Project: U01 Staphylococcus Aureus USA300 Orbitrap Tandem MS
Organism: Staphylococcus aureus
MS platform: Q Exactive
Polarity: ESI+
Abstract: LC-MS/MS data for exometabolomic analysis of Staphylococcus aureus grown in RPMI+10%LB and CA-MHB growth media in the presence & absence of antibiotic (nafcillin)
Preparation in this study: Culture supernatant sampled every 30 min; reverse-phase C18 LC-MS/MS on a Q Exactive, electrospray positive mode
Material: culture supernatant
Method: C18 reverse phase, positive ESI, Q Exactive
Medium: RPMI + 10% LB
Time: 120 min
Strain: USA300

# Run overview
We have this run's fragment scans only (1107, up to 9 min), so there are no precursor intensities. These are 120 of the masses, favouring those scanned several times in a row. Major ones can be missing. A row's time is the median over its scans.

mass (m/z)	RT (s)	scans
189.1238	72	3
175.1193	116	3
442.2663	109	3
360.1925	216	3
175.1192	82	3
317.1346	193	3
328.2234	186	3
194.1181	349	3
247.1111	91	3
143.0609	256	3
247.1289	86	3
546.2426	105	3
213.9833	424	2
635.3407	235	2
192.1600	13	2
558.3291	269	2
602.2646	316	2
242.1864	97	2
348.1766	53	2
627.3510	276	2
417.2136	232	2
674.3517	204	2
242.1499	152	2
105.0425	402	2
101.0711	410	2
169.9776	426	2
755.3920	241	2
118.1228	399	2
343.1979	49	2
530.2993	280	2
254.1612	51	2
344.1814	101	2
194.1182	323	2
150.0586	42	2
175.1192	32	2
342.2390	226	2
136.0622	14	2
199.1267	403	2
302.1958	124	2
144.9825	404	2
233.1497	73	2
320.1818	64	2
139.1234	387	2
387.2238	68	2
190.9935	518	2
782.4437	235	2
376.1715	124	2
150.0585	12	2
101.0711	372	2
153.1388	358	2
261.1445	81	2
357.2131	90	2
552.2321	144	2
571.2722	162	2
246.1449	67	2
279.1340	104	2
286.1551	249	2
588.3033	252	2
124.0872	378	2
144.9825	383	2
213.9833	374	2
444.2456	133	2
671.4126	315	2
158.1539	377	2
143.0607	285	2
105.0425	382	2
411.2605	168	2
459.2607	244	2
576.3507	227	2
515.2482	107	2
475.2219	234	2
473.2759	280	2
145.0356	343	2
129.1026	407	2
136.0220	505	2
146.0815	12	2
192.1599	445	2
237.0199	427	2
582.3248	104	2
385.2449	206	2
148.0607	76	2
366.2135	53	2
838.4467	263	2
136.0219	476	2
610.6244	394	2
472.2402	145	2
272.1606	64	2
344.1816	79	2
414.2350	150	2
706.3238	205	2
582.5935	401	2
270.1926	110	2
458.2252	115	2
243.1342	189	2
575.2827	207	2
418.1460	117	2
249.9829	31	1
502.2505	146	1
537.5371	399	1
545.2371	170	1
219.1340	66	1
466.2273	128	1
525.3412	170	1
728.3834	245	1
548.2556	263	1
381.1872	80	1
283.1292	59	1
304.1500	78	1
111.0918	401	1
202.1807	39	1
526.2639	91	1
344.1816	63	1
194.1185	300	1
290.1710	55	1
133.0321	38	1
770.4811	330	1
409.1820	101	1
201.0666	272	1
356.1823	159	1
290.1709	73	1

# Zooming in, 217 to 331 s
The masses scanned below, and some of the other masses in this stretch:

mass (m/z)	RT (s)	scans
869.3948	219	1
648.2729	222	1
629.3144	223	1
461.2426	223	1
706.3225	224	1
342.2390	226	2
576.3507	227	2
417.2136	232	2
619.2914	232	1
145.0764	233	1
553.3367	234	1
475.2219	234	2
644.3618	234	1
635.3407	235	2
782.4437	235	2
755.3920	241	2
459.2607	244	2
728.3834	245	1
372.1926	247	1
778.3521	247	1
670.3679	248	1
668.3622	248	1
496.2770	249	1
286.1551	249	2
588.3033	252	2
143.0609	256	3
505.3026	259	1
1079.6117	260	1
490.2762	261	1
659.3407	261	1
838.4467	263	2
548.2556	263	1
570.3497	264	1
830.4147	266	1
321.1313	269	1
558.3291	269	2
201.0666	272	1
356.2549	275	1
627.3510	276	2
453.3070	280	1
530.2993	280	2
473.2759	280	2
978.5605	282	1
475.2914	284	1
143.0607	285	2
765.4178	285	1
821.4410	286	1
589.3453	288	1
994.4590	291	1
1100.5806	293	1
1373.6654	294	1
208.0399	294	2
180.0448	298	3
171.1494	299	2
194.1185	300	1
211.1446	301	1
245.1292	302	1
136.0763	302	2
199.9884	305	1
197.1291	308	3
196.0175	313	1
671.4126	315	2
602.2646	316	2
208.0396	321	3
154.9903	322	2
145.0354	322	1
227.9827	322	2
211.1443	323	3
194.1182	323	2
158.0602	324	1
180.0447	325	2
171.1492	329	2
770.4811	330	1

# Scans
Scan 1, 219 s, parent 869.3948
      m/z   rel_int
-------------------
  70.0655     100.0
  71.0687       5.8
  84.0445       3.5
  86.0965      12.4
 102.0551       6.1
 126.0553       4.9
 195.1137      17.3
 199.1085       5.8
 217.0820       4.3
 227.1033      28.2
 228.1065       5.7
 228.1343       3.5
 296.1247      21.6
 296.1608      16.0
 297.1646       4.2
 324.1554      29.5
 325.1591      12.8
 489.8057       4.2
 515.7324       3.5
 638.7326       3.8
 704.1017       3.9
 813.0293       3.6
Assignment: Fragments with one fitting formula: 102.0551 C4H8NO2+, 86.0965 C5H12N+, 70.0655 C4H8N+. Formula: undetermined. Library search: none.

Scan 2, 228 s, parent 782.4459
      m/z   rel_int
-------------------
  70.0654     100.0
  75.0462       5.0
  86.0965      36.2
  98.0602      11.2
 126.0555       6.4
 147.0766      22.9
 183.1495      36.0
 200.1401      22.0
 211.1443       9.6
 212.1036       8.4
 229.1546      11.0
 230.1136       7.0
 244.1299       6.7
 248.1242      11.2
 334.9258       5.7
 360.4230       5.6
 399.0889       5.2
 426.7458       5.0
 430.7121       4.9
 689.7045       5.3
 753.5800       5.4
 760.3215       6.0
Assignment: Fragments with one fitting formula: 147.0766 C5H11N2O3+, 126.0555 C6H8NO2+, 98.0602 C5H8NO+, 86.0965 C5H12N+, 70.0654 C4H8N+. Formula: undetermined. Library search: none.

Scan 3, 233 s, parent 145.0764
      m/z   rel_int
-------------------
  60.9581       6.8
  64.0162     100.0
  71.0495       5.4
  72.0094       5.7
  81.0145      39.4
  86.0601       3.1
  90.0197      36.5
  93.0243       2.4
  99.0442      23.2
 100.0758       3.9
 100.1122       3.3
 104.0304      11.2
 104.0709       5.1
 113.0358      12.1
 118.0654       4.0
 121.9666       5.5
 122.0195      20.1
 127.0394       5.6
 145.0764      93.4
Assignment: Formula: undetermined. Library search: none.

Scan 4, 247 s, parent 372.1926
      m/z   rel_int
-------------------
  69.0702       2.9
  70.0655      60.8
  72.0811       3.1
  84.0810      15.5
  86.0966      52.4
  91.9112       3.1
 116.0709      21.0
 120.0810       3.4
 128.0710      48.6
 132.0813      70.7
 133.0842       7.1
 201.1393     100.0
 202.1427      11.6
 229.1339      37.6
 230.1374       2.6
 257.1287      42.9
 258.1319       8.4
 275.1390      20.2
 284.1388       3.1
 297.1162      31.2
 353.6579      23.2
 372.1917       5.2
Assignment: Likely formula C20H25N3O4 ([M+H]+, ion C20H26N3O4+). Class: Carboxylic acids and derivatives.
Peak formulas, by exact mass: 70.0655 C4H8N+ | 84.0810 C5H10N+ | 86.0966 C5H12N+ | 116.0709 C5H10NO2+ | 128.0710 C6H10NO2+ | 132.0813 C9H10N+ | 201.1393 C13H17N2+ | 229.1339 C14H17N2O+ | 257.1287 C15H17N2O2+ | 275.1390 C15H19N2O3+ | 372.1917 C20H26N3O4+ (precursor)

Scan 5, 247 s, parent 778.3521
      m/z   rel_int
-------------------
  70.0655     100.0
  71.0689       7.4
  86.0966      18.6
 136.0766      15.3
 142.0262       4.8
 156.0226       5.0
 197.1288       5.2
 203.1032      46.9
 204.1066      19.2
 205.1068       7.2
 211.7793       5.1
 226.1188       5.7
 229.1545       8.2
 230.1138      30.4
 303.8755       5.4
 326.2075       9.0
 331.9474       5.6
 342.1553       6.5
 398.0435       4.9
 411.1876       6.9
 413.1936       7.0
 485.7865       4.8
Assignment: Fragments with one fitting formula: 86.0966 C5H12N+, 70.0655 C4H8N+. Formula: undetermined. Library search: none.

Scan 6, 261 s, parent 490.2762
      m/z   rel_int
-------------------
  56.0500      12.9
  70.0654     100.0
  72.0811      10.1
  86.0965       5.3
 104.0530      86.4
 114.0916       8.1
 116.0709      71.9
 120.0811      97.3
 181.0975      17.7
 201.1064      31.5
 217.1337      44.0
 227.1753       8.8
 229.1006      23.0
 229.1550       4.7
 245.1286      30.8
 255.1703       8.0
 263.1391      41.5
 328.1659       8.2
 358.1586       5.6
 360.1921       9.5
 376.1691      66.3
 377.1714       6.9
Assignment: Likely formula C22H39N3O9 ([M+H]+, ion C22H40N3O9+). Class: Carboxylic acids and derivatives. A better scan would help confirm this.
Peak formulas, by exact mass: 56.0500 C3H6N+ | 70.0654 C4H8N+ | 72.0811 C4H10N+ | 86.0965 C5H12N+ | 114.0916 C6H12NO+ | 116.0709 C5H10NO2+ | 120.0811 C8H10N+ | 181.0975 C9H13N2O2+ | 217.1337 C13H17N2O+ | 227.1753 C12H23N2O2+ | 229.1006 C18H13+ | 229.1550 C11H21N2O3+ | 245.1286 C14H17N2O2+ | 255.1703 C13H23N2O3+ | 263.1391 C14H19N2O3+ | 360.1921 C19H26N3O4+

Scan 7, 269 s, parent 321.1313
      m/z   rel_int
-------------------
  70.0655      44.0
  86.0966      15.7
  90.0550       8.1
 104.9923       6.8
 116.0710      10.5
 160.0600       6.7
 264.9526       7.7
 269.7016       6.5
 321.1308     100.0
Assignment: Fragments with one fitting formula: 116.0710 C5H10NO2+, 90.0550 C3H8NO2+, 86.0966 C5H12N+, 70.0655 C4H8N+. Formula: undetermined. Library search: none.

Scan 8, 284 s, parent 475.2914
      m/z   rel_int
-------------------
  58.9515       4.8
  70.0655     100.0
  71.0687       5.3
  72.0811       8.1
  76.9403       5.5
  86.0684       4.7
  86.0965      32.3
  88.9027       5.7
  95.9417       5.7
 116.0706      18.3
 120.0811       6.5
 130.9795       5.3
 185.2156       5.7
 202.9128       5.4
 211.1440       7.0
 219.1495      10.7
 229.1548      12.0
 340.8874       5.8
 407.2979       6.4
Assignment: Tentative composition C25H39N4O5+.
Peak formulas, by exact mass: 70.0655 C4H8N+ | 72.0811 C4H10N+ | 86.0965 C5H12N+ | 116.0706 C5H10NO2+ | 120.0811 C8H10N+ | 211.1440 C11H19N2O2+ | 219.1495 C13H19N2O+ | 229.1548 C11H21N2O3+
Structure candidates for C25H38N4O5 [M+H]+, most likely first: CCC(C)C(NC(=O)C1CCCN1C(=O)C(N)Cc1ccccc1)C(=O)NC(C(=O)O)C(C)C 0.11 | something else 0.89

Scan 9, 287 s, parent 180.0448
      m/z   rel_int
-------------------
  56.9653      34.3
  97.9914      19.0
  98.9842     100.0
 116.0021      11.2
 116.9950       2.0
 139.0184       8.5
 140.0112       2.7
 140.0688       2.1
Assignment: Likely calcium adduct ion: CaC6H10N3O+.

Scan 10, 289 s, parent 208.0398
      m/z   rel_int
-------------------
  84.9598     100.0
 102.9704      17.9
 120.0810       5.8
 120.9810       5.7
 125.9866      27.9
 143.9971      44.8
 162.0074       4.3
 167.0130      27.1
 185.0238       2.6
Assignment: Likely calcium adduct ion: CaC7H10N3O2+.

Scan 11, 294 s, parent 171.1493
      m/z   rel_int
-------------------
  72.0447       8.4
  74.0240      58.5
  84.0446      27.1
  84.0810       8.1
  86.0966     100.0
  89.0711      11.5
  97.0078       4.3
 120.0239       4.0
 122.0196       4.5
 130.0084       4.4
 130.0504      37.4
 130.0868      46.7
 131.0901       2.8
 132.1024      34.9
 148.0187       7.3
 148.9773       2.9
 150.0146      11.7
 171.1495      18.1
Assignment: Tentative composition C9H19N2O+. May be an in-source fragment. Some main peaks are unassigned, so the spectrum may be mixed.

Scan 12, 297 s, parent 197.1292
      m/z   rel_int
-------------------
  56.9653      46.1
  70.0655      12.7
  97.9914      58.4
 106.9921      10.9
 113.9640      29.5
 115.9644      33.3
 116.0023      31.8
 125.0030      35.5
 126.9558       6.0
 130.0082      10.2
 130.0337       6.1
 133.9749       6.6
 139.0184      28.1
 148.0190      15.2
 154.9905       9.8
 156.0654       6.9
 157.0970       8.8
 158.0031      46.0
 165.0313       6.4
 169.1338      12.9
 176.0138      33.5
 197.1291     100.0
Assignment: Precursor loses CO to 169.1338. Fragments with one fitting formula: 169.1338 C9H17N2O+, 157.0970 C7H13N2O2+, 70.0655 C4H8N+. Formula: undetermined. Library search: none.

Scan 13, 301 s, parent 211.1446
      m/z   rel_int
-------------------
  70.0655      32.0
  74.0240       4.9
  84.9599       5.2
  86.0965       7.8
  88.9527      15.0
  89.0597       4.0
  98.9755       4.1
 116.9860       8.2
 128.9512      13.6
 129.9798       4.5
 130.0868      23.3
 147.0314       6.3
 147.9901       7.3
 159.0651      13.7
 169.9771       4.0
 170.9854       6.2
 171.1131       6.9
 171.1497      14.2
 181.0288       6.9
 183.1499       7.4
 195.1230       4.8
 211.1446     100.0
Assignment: Ion formula C11H19N2O2+; adduct and structure open.

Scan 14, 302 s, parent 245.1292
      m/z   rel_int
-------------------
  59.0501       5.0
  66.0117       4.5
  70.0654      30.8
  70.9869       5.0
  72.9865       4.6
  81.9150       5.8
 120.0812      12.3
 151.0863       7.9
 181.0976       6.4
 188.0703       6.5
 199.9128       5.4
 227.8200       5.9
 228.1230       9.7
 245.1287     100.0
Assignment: Tentatively cyclo(L-Phe-D-Pro), O=C1NC(Cc2ccccc2)C(=O)N2CCCC12 or a related isomer (C14H16N2O2, [M+H]+). A better scan would help confirm this.
Peak formulas, by exact mass: 59.0501 C3H7O+ | 70.0654 C4H8N+ | 120.0812 C8H10N+ | 151.0863 C8H11N2O+ | 181.0976 C9H13N2O2+ | 188.0703 C11H10NO2+ | 245.1287 C14H17N2O2+ (precursor)

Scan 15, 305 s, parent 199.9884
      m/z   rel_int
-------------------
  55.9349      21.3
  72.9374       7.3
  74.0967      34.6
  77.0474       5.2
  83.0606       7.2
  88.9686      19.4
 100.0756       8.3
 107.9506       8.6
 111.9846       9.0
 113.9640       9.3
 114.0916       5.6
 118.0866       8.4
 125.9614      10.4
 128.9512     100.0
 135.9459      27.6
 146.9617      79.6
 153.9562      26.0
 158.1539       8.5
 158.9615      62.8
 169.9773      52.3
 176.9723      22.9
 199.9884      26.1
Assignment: Likely iron adduct ion: FeC5H8N2O3+.

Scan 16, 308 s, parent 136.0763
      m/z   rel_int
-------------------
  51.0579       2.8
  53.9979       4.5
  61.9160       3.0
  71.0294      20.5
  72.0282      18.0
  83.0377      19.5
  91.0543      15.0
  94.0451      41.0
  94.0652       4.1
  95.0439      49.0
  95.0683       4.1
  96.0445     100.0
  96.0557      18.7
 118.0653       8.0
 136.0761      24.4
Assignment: Ion formula C8H10NO+; adduct and structure open.

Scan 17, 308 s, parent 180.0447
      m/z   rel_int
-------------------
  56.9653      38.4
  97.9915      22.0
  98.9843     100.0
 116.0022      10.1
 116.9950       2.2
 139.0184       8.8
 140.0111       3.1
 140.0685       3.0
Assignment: Likely calcium adduct ion: CaC6H10N3O+.

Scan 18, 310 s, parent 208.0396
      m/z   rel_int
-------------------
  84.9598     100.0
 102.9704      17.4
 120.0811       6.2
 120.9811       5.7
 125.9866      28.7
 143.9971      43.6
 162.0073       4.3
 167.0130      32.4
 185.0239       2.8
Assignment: Likely calcium adduct ion: CaC7H10N3O2+.

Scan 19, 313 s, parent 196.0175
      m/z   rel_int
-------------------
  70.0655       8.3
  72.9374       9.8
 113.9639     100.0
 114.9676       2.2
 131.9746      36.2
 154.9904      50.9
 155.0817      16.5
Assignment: Reads as inorganic or metal-containing ion.

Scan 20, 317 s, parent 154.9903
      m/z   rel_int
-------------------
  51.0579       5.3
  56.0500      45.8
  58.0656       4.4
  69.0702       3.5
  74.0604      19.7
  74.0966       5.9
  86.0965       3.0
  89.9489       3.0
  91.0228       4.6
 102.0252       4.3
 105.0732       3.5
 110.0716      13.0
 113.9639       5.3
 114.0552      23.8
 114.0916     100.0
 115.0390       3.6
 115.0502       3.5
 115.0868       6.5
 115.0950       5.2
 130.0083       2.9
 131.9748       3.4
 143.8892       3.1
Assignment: Formula: undetermined. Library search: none.

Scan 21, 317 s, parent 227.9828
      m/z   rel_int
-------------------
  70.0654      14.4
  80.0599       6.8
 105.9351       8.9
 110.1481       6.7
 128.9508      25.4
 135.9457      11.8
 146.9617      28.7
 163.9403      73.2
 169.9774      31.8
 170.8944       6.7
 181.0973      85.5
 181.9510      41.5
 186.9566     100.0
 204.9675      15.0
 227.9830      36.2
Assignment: Reads as inorganic or metal-containing ion.

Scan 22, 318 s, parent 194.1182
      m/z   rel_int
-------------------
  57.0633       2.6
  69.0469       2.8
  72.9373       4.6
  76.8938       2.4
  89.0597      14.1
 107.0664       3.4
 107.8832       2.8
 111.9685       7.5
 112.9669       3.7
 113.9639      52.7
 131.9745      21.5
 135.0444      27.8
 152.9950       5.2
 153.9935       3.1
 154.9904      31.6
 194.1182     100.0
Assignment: Tentative composition C11H16NO2+.

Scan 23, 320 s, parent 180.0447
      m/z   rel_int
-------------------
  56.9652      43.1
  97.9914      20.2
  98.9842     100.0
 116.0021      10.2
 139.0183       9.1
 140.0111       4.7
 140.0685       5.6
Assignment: Likely calcium adduct ion: CaC6H10N3O+.

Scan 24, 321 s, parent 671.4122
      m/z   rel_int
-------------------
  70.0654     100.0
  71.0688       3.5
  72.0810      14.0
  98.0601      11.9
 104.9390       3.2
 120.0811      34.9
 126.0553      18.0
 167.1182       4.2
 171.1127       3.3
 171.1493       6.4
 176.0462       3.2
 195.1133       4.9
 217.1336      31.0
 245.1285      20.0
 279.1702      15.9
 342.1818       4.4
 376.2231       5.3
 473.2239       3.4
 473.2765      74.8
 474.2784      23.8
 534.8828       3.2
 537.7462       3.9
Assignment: Tentatively CC(C)CC(NC(=O)C(Cc1ccccc1)NC(=O)C1CCCN1C(=O)C1CCCN1C(=O)C(NC(=O)C(N)C(C)C)C(C)C)C(=O)O or a related isomer (C35H54N6O7, [M+H]+). Class: Polypeptides.
Peak formulas, by exact mass: 70.0654 C4H8N+ | 72.0810 C4H10N+ | 98.0601 C5H8NO+ | 120.0811 C8H10N+ | 126.0553 C6H8NO2+ | 167.1182 C9H15N2O+ | 171.1493 C9H19N2O+ | 195.1133 C10H15N2O2+ | 217.1336 C13H17N2O+ | 245.1285 C14H17N2O2+ | 279.1702 C15H23N2O3+ | 342.1818 C19H24N3O3+ | 376.2231 C20H30N3O4+ | 473.2765 C25H37N4O5+

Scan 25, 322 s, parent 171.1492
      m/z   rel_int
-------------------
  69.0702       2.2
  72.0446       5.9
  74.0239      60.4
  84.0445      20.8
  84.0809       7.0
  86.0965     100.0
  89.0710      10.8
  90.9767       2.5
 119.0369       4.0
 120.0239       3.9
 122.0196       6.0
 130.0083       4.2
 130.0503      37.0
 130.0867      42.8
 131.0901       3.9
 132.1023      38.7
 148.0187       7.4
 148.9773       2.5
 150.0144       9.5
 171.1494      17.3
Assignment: Ion formula C9H19N2O+; adduct and structure open. May be an in-source fragment. Some main peaks are unassigned, so the spectrum may be mixed.

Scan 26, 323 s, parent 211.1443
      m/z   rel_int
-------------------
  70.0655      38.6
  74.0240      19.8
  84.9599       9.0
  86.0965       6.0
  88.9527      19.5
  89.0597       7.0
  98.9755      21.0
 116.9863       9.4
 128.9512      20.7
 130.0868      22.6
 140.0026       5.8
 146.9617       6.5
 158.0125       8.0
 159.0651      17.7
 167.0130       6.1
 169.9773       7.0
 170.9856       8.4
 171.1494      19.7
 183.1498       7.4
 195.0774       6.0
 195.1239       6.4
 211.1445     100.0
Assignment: Ion formula C11H19N2O2+; adduct and structure open.

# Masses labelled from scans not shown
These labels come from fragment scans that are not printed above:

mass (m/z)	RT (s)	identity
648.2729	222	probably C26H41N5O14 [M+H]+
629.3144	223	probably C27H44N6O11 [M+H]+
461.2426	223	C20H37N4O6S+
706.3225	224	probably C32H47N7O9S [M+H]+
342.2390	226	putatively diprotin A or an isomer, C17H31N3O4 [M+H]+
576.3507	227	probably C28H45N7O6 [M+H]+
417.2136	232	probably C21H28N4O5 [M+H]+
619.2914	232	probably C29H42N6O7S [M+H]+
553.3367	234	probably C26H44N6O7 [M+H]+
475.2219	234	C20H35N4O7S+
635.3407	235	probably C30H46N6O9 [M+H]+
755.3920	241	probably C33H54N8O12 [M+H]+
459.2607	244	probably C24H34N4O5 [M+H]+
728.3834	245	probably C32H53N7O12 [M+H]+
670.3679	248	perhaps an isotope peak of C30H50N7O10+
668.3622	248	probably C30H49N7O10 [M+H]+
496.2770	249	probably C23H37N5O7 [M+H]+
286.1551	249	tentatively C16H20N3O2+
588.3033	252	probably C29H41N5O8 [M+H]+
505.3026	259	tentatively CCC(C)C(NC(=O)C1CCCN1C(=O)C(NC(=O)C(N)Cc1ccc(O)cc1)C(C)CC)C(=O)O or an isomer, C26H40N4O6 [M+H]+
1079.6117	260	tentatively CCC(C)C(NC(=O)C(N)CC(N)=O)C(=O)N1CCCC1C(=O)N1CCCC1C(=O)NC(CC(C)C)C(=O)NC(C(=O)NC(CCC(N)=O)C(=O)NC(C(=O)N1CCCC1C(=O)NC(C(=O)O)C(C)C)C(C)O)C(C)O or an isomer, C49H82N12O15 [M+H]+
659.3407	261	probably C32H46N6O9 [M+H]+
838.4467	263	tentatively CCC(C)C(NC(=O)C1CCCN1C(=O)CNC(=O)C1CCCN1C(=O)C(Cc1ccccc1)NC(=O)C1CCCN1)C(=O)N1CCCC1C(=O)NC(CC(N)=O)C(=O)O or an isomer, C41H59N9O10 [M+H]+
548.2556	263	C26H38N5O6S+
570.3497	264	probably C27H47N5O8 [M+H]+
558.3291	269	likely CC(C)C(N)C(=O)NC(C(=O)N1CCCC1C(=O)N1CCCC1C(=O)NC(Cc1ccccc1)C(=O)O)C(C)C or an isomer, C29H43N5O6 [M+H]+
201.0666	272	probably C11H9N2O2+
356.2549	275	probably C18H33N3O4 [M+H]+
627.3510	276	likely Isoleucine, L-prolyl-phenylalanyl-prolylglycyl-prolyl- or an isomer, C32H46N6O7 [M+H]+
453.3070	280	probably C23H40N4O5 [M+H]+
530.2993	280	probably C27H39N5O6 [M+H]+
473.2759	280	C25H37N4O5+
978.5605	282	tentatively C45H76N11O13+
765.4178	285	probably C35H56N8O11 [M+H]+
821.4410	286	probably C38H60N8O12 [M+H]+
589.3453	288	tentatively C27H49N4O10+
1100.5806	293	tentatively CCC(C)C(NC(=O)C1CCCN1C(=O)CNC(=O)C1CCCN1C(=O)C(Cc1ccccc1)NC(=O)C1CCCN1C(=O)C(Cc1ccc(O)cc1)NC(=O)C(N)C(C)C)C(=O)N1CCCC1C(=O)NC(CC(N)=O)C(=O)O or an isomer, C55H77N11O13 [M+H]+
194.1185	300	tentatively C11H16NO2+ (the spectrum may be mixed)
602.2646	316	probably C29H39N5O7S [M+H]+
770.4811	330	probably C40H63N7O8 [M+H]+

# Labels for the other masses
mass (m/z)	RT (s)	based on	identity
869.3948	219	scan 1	unassigned
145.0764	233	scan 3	unassigned
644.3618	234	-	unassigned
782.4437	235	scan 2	unassigned
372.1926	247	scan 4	probably C20H25N3O4 [M+H]+
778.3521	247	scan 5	unassigned
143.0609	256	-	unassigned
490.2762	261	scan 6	probably C22H39N3O9 [M+H]+
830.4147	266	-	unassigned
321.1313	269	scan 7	unassigned
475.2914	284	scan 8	tentatively C25H39N4O5+
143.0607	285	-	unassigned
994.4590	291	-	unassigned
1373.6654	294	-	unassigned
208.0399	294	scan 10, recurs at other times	probably a calcium adduct ion (perhaps background, or a peak's tail)
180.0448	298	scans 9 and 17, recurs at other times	probably a calcium adduct ion (perhaps background, or a peak's tail)
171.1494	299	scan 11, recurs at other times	tentatively C9H19N2O+ (the spectrum may be mixed) (perhaps background, or a peak's tail)
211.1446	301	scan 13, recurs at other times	probably C11H19N2O2+ (perhaps background, or a peak's tail)
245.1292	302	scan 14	tentatively cyclo(L-Phe-D-Pro) or an isomer, C14H16N2O2 [M+H]+
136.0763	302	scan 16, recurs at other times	probably C8H10NO+ (perhaps background, or a peak's tail)
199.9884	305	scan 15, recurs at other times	probably an iron adduct ion (perhaps background, or a peak's tail)
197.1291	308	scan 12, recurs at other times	unassigned (perhaps background, or a peak's tail)
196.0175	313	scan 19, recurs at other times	probably an inorganic or metal-containing ion (perhaps background, or a peak's tail)
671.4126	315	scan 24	tentatively CC(C)CC(NC(=O)C(Cc1ccccc1)NC(=O)C1CCCN1C(=O)C1CCCN1C(=O)C(NC(=O)C(N)C(C)C)C(C)C)C(=O)O or an isomer, C35H54N6O7 [M+H]+
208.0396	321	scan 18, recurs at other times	probably a calcium adduct ion (perhaps background, or a peak's tail)
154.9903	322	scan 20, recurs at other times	unassigned (perhaps background, or a peak's tail)
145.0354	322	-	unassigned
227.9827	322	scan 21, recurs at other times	probably an inorganic or metal-containing ion (perhaps background, or a peak's tail)
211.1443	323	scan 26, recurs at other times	probably C11H19N2O2+ (perhaps background, or a peak's tail)
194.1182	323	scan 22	tentatively C11H16NO2+
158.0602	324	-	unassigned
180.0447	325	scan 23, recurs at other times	probably a calcium adduct ion (perhaps background, or a peak's tail)
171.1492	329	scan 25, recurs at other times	probably C9H19N2O+ (the spectrum may be mixed) (perhaps background, or a peak's tail)